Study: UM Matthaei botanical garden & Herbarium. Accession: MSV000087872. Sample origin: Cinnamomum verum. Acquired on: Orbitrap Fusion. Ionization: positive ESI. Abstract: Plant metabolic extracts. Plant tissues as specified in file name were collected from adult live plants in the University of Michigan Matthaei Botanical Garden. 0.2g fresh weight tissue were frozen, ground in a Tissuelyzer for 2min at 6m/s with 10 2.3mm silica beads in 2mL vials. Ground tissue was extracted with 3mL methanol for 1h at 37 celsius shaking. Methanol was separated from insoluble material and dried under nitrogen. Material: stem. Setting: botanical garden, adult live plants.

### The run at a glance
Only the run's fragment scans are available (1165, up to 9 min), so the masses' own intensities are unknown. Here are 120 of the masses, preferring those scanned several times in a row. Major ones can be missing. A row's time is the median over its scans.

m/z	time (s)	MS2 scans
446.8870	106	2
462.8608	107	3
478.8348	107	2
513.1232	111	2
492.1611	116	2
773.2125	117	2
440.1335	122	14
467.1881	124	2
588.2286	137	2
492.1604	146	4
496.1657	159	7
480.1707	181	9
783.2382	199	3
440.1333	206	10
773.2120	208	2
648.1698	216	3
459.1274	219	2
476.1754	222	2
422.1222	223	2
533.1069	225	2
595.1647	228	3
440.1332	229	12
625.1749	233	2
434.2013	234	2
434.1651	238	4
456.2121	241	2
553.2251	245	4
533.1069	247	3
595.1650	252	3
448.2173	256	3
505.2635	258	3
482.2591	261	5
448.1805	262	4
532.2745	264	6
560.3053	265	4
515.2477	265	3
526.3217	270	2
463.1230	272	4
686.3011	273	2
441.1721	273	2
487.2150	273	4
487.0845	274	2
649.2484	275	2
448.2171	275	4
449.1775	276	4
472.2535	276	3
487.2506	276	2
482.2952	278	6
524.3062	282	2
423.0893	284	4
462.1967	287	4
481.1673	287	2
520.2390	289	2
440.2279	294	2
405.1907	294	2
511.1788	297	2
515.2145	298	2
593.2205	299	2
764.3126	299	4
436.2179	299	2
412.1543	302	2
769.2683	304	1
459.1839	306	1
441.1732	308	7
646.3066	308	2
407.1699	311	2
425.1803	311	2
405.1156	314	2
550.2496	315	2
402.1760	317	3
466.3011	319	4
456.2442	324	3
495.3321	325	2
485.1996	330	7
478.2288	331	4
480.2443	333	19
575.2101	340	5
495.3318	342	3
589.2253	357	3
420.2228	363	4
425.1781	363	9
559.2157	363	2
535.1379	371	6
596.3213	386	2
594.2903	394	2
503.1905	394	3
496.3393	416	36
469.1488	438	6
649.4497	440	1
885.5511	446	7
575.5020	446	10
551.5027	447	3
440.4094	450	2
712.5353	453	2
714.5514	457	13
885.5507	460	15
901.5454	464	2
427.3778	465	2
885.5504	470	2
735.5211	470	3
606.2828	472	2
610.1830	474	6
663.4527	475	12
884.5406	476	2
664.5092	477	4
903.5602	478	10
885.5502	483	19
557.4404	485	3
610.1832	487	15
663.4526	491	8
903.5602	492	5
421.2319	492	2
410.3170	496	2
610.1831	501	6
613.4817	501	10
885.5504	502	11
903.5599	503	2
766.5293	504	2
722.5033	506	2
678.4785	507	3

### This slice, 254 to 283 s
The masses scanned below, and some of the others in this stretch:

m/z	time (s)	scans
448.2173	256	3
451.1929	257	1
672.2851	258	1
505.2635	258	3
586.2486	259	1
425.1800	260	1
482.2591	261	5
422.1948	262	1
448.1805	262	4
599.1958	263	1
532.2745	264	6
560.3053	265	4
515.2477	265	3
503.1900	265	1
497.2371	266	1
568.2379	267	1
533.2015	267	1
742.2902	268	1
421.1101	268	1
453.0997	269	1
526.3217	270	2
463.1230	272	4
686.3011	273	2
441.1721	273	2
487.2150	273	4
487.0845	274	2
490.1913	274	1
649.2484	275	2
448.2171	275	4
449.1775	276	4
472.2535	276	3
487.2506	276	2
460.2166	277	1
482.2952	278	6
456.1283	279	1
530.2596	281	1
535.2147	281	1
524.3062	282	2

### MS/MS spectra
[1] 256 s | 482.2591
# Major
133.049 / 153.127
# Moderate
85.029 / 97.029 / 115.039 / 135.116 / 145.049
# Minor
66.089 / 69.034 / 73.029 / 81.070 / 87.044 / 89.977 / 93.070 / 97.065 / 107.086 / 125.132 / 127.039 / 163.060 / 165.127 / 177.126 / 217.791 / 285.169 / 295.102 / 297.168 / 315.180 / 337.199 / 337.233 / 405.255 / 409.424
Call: Likely formula C21H36O11 ([M+NH4]+, ion C21H40NO11+). (p = 0.95).
Ranked candidates for C21H36O11 [M+NH4]+:
- C=CC1(C)CCC(C(C)(C)OC2OC(COC3OCC(O)(CO)C3O)C(O)C(O)C2O)O1, p=13%
- CC1(C)C2CCC(O)(COC3OC(COC4OCC(O)(CO)C4O)C(O)C(O)C3O)C1C2, p=4%
- CC1(C)OC2(C)CCC1CC2OC1OC(COC2OCC(O)(CO)C2O)C(O)C(O)C1O, p=4%
- Linalool oxide D 3-[apiosyl-(1->6)-glucoside], C=CC1(C)CCC(OC2OC(COC3OCC(O)(CO)C3O)C(O)C(O)C2O)C(C)(C)O1, p=4%
- something else, p=75%
Fragment ions:
- 69.034: C4H5O+
- 73.029: C3H5O2+
- 85.029: C4H5O2+
- 87.044: C4H7O2+
- 93.070: C7H9+
- 97.029: C5H5O2+
- 107.086: C8H11+
- 115.039: C5H7O3+
- 125.132: C9H17+
- 127.039: C6H7O3+
- 133.049: C5H9O4+
- 135.116: C10H15+
- 145.049: C6H9O4+
- 153.127: C10H17O+
- 163.060: C6H11O5+
- 165.127: C11H17O+
- 295.102: C11H19O9+
- 315.180: C16H27O6+

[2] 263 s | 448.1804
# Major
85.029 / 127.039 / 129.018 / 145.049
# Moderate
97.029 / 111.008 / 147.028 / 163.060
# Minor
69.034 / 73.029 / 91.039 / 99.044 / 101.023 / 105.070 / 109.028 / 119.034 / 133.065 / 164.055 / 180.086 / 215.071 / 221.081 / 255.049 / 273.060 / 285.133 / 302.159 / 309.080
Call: Level 3: related to the [M+NH4]+ ion of Glucopyranoside, 2-phenylethyl 2-O-beta-D-xylopyranosyl-, OCC1OC(OCCc2ccccc2)C(OC2OCC(O)C(O)C2O)C(O)C1O, with +O -H2 (+13.9793 Da). 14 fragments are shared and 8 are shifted. Ion C19H30NO11+, neutral C19H26O11. Suggests CH2 oxidized to a carbonyl. The formula is firmer than the structure.
Fragment ions:
- 73.029: C3H5O2+
- 85.029: C4H5O2+
- 91.039: C3H7O3+
- 97.029: C5H5O2+
- 99.044: C5H7O2+
- 101.023: C4H5O3+
- 105.070: C8H9+
- 109.028: C6H5O2+
- 111.008: C5H3O3+
- 127.039: C6H7O3+
- 129.018: C5H5O4+
- 145.049: C6H9O4+
- 147.028: C5H7O5+
- 163.060: C6H11O5+
- 164.055: C5H10NO5+
- 180.086: C6H14NO5+
- 215.071: C13H11O3+
- 255.049: C11H11O7+
- 273.060: C11H13O8+

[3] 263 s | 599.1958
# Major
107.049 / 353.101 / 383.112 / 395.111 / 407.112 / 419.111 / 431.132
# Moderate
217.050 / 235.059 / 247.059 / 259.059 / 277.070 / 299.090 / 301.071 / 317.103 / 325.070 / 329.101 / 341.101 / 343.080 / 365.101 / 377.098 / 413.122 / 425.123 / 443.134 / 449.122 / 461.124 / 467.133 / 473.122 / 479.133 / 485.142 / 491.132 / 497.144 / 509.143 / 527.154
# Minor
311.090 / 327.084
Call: [M+H]+ of C27H34O15, probably Phloretin + C-Hex, C-Hex, O=C(CCc1ccc(O)cc1)c1c(O)c(C2OC(CO)C(O)C(O)C2O)c(O)c(C2OC(CO)C(O)C(O)C2O)c1O.

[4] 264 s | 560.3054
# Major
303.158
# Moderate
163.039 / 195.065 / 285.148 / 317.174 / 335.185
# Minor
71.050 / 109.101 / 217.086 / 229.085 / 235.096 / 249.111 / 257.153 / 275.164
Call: Likely formula C27H42O11 ([M+NH4]+, ion C27H46NO11+). A better scan would help confirm this. (p = 0.89).
Fragment ions:
- 109.101: C8H13+
- 163.039: C9H7O3+
- 195.065: C10H11O4+
- 217.086: C13H13O3+
- 235.096: C13H15O4+
- 275.164: C17H23O3+
- 285.148: C18H21O3+
- 303.158: C18H23O4+

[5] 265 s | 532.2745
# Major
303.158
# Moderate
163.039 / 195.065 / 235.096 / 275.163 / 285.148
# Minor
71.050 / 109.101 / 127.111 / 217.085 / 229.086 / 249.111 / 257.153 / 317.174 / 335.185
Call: Likely formula C25H38O11 ([M+NH4]+, ion C25H42NO11+). Much of the strong signal is not assigned to this ion.

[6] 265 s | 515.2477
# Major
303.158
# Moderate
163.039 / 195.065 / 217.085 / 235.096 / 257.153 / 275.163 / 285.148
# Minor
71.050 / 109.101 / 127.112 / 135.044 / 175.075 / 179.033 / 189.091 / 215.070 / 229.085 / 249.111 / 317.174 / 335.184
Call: Elutes with scan 5, and together they fit one molecule, C25H38O11, as [M+NH4]+ there and [M+H]+ here. That would make the ion C25H39O11+.
Fragment ions:
- 71.050: C4H7O+
- 109.101: C8H13+
- 163.039: C9H7O3+
- 195.065: C10H11O4+
- 217.085: C13H13O3+
- 235.096: C13H15O4+
- 257.153: C17H21O2+
- 275.163: C17H23O3+

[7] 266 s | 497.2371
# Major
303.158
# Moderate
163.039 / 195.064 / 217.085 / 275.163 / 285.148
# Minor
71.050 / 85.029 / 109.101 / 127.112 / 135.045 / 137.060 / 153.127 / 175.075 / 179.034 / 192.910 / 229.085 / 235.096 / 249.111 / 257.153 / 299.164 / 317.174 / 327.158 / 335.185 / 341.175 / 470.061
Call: Elutes with scan 5, and the two masses fit one molecule, C25H38O11, as [M+NH4]+ there and [M+H-H2O]+ here. The ion is then C25H37O10+.

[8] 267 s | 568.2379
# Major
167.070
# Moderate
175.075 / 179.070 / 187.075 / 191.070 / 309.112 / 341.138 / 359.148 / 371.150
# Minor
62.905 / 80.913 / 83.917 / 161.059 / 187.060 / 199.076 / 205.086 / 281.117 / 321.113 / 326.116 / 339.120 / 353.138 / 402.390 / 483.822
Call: Tentatively Scorzonoside, COc1cc(C2Oc3c(OC)cc(C=CCO)cc3C2CO)cc(OC)c1OC1OC(CO)C(O)C(O)C1O or a related isomer (C27H34O12, [M+NH4]+). (p = 0.52).
Ranked candidates for C27H34O12 [M+NH4]+:
- Scorzonoside, COc1cc(C2Oc3c(OC)cc(C=CCO)cc3C2CO)cc(OC)c1OC1OC(CO)C(O)C(O)C1O, p=13%
- COc1cc(C2Oc3c(OC)cc(C=CCO)cc3C2COC2OC(CO)C(O)C(O)C2O)cc(OC)c1O, p=4%
- something else, p=83%
Fragment ions:
- 161.059: C10H9O2+
- 167.070: C9H11O3+
- 175.075: C11H11O2+
- 179.070: C10H11O3+
- 187.060: C8H11O5+
- 187.075: C12H11O2+
- 191.070: C11H11O3+
- 199.076: C13H11O2+
- 205.086: C12H13O3+
- 281.117: C18H17O3+
- 309.112: C19H17O4+
- 341.138: C20H21O5+
- 371.150: C21H23O6+

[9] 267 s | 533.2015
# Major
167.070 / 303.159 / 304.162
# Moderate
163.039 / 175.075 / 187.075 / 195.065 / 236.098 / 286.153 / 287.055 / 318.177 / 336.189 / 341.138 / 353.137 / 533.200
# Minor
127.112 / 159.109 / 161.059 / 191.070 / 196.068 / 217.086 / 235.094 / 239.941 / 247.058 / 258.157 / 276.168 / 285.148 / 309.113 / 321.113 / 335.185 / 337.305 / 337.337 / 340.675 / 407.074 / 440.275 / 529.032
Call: Ion formula probably C27H33O11+. A better scan would help confirm this.

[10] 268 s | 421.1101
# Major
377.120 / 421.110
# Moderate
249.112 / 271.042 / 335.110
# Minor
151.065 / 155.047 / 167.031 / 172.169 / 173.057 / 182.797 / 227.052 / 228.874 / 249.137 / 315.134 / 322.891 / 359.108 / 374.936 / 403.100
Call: Likely formula C18H22O10 ([M+Na]+, ion C18H22NaO10+). (p = 0.91).
Fragment ions:
- 155.047: C9H8NaO+
- 173.057: C9H10NaO2+
- 227.052: C8H12NaO6+
- 249.112: C14H17O4+
- 271.042: C9H12NaO8+
- 335.110: C15H20NaO7+
- 403.100: C18H20NaO9+
- 421.110: C18H22NaO10+ (precursor)

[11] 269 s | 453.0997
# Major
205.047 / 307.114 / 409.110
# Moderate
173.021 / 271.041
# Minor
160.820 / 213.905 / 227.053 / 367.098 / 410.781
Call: Precursor loses CO2 to 409.110.

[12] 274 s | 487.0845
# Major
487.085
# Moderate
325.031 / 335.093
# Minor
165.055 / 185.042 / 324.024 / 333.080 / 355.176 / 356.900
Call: The ion is C21H20NaO12+.

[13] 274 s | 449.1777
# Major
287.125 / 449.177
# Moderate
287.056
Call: Likely formula C21H30O9 ([M+Na]+, ion C21H30NaO9+).

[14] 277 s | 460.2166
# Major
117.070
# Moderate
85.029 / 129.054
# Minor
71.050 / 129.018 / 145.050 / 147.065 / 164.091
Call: Tentatively CC1OC(OCC2OC(OCC=Cc3ccccc3)C(O)C(O)C2O)C(O)C(O)C1O or a related isomer (C21H30O10, [M+NH4]+). (p = 0.51). Likely class: Fatty Acyls.
Ranked candidates for C21H30O10 [M+NH4]+:
- CC1OC(OCC2OC(OCC=Cc3ccccc3)C(O)C(O)C2O)C(O)C(O)C1O, p=33%
- something else, p=67%
Fragment ions:
- 71.050: C4H7O+
- 85.029: C4H5O2+
- 117.070: C9H9+
- 129.018: C5H5O4+
- 129.054: C6H9O3+

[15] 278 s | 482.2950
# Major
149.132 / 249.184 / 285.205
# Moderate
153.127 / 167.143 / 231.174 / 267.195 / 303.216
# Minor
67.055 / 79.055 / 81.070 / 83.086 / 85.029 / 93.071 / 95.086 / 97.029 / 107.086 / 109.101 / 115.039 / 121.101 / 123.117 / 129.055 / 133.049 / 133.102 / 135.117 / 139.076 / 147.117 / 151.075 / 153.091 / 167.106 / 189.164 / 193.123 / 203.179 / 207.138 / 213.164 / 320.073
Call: Likely formula C22H40O10 ([M+NH4]+, ion C22H44NO10+). (p = 0.99).
Fragment ions:
- 81.070: C6H9+
- 83.086: C6H11+
- 85.029: C4H5O2+
- 93.071: C7H9+
- 95.086: C7H11+
- 107.086: C8H11+
- 109.101: C8H13+
- 121.101: C9H13+
- 135.117: C10H15+
- 149.132: C11H17+
- 153.091: C9H13O2+
- 153.127: C10H17O+
- 167.106: C10H15O2+
- 167.143: C11H19O+
- 189.164: C14H21+
- 193.123: C12H17O2+
- 213.164: C16H21+
- 231.174: C16H23O+
- 249.184: C16H25O2+
- 285.205: C16H29O4+
- 303.216: C16H31O5+

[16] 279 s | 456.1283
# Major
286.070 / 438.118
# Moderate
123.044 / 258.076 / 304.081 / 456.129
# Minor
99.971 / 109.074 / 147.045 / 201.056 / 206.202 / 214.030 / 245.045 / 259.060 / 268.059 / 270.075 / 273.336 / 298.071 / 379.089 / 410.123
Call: Ion formula probably C23H22NO9+. Another ion of the same compound would help confirm this. (p = 0.61).
Fragment ions:
- 123.044: C7H7O2+
- 245.045: C13H9O5+
- 258.076: C14H12NO4+
- 259.060: C14H11O5+
- 298.071: C16H12NO5+
- 304.081: C15H14NO6+
- 410.123: C22H20NO7+
- 438.118: C23H20NO8+
- 456.129: C23H22NO9+ (precursor)

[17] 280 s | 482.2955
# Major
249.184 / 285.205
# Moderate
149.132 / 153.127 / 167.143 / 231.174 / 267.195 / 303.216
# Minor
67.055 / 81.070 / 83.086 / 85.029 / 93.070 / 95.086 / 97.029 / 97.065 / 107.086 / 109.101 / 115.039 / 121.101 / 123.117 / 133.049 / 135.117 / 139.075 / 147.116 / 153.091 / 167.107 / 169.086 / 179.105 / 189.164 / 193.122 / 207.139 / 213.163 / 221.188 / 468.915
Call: Likely formula C22H40O10 ([M+NH4]+, ion C22H44NO10+). (p = 0.99).
Fragment ions:
- 81.070: C6H9+
- 85.029: C4H5O2+
- 95.086: C7H11+
- 109.101: C8H13+
- 135.117: C10H15+
- 149.132: C11H17+
- 153.127: C10H17O+
- 167.107: C10H15O2+
- 167.143: C11H19O+
- 169.086: C9H13O3+
- 189.164: C14H21+
- 213.163: C16H21+
- 231.174: C16H23O+
- 249.184: C16H25O2+
- 285.205: C16H29O4+

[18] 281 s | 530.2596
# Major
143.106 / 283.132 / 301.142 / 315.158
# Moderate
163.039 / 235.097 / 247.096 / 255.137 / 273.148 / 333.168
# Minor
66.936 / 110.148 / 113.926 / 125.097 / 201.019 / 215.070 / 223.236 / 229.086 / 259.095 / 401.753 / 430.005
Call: Low-mass fragments fit 143.106 C8H15O2+, 125.097 C8H13O+.

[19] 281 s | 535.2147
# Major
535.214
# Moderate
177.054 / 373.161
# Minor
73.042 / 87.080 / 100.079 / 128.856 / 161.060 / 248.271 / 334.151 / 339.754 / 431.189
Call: Tentatively COc1cc(C(O)C(CO)Oc2c(OC)cc(CCCO)cc2OC)cc(OC)c1OC(CO)CO (C25H36O11, [M+Na]+). A better scan would help confirm this. (p = 0.66).
Ranked candidates for C25H36O11 [M+Na]+:
- COc1cc(C(O)C(CO)Oc2c(OC)cc(CCCO)cc2OC)cc(OC)c1OC(CO)CO, p=66%
- something else, p=34%
Fragment ions:
- 87.080: C5H11O+
- 161.060: C10H9O2+
- 177.054: C10H9O3+
- 373.161: C19H26NaO6+
- 431.189: C18H32NaO10+
- 535.214: C25H36NaO11+ (precursor)

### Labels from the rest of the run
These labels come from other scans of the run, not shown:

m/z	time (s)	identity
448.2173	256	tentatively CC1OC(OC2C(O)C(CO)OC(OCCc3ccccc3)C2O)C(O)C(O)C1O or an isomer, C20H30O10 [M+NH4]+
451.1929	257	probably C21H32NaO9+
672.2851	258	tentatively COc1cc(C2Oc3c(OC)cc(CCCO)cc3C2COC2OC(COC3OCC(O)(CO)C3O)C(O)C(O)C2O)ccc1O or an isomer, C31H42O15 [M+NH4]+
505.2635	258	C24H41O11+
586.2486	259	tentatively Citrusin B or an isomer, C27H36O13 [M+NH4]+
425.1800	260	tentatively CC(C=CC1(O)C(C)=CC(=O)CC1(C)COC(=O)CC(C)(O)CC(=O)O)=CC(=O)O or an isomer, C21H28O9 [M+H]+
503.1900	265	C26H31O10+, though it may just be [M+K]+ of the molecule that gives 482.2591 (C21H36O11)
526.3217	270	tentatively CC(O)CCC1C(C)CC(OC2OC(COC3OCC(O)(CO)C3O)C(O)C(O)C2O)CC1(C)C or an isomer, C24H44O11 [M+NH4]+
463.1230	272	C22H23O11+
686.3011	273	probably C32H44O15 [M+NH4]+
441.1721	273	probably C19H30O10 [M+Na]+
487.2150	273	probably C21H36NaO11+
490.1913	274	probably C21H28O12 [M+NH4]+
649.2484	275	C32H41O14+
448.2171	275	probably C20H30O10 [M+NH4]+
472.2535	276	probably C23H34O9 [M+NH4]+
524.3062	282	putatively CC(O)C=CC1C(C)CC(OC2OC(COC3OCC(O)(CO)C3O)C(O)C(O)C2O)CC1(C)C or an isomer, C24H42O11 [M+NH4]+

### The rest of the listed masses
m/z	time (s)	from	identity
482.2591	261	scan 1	probably C21H36O11 [M+NH4]+
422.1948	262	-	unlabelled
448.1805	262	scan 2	probably C19H26O11 [M+NH4]+
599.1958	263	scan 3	likely Phloretin + C-Hex, C-Hex, C27H34O15 [M+H]+
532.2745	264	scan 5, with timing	probably [M+NH4]+ of the molecule that gives 515.2477 (C25H38O11)
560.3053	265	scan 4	probably C27H42O11 [M+NH4]+
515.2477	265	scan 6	probably C25H38O11 [M+H]+
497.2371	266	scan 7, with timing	probably [M+H-H2O]+ of the molecule that gives 515.2477 (C25H38O11)
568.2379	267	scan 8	tentatively Scorzonoside or an isomer, C27H34O12 [M+NH4]+
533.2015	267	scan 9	tentatively C27H33O11+
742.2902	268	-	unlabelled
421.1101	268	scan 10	probably C18H22O10 [M+Na]+
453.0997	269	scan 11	unlabelled
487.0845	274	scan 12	probably C21H20NaO12+
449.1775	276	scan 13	probably C21H30O9 [M+Na]+
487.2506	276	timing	probably [M+Na]+ of the molecule that gives 482.2952 (C22H40O10)
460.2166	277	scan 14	tentatively CC1OC(OCC2OC(OCC=Cc3ccccc3)C(O)C(O)C2O)C(O)C(O)C1O or an isomer, C21H30O10 [M+NH4]+
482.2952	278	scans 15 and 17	probably C22H40O10 [M+NH4]+
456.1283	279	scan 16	tentatively C23H22NO9+
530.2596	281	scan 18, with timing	probably [M+NH4]+ of the molecule that gives 535.2147 (C25H36O11)
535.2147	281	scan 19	tentatively COc1cc(C(O)C(CO)Oc2c(OC)cc(CCCO)cc2OC)cc(OC)c1OC(CO)CO, C25H36O11 [M+Na]+

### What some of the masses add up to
- At 265 s, 3 masses probably come from one molecule, C25H38O11: 515.2477 [M+H]+, 532.2745 [M+NH4]+ and 497.2371 [M+H-H2O]+.
- At 278 s, 2 masses probably come from one molecule, C22H40O10: 482.2952 [M+NH4]+ and 487.2506 [M+Na]+.
- At 281 s, 2 masses probably come from one molecule, tentatively COc1cc(C(O)C(CO)Oc2c(OC)cc(CCCO)cc2OC)cc(OC)c1OC(CO)CO (C25H36O11): 535.2147 [M+Na]+ and 530.2596 [M+NH4]+.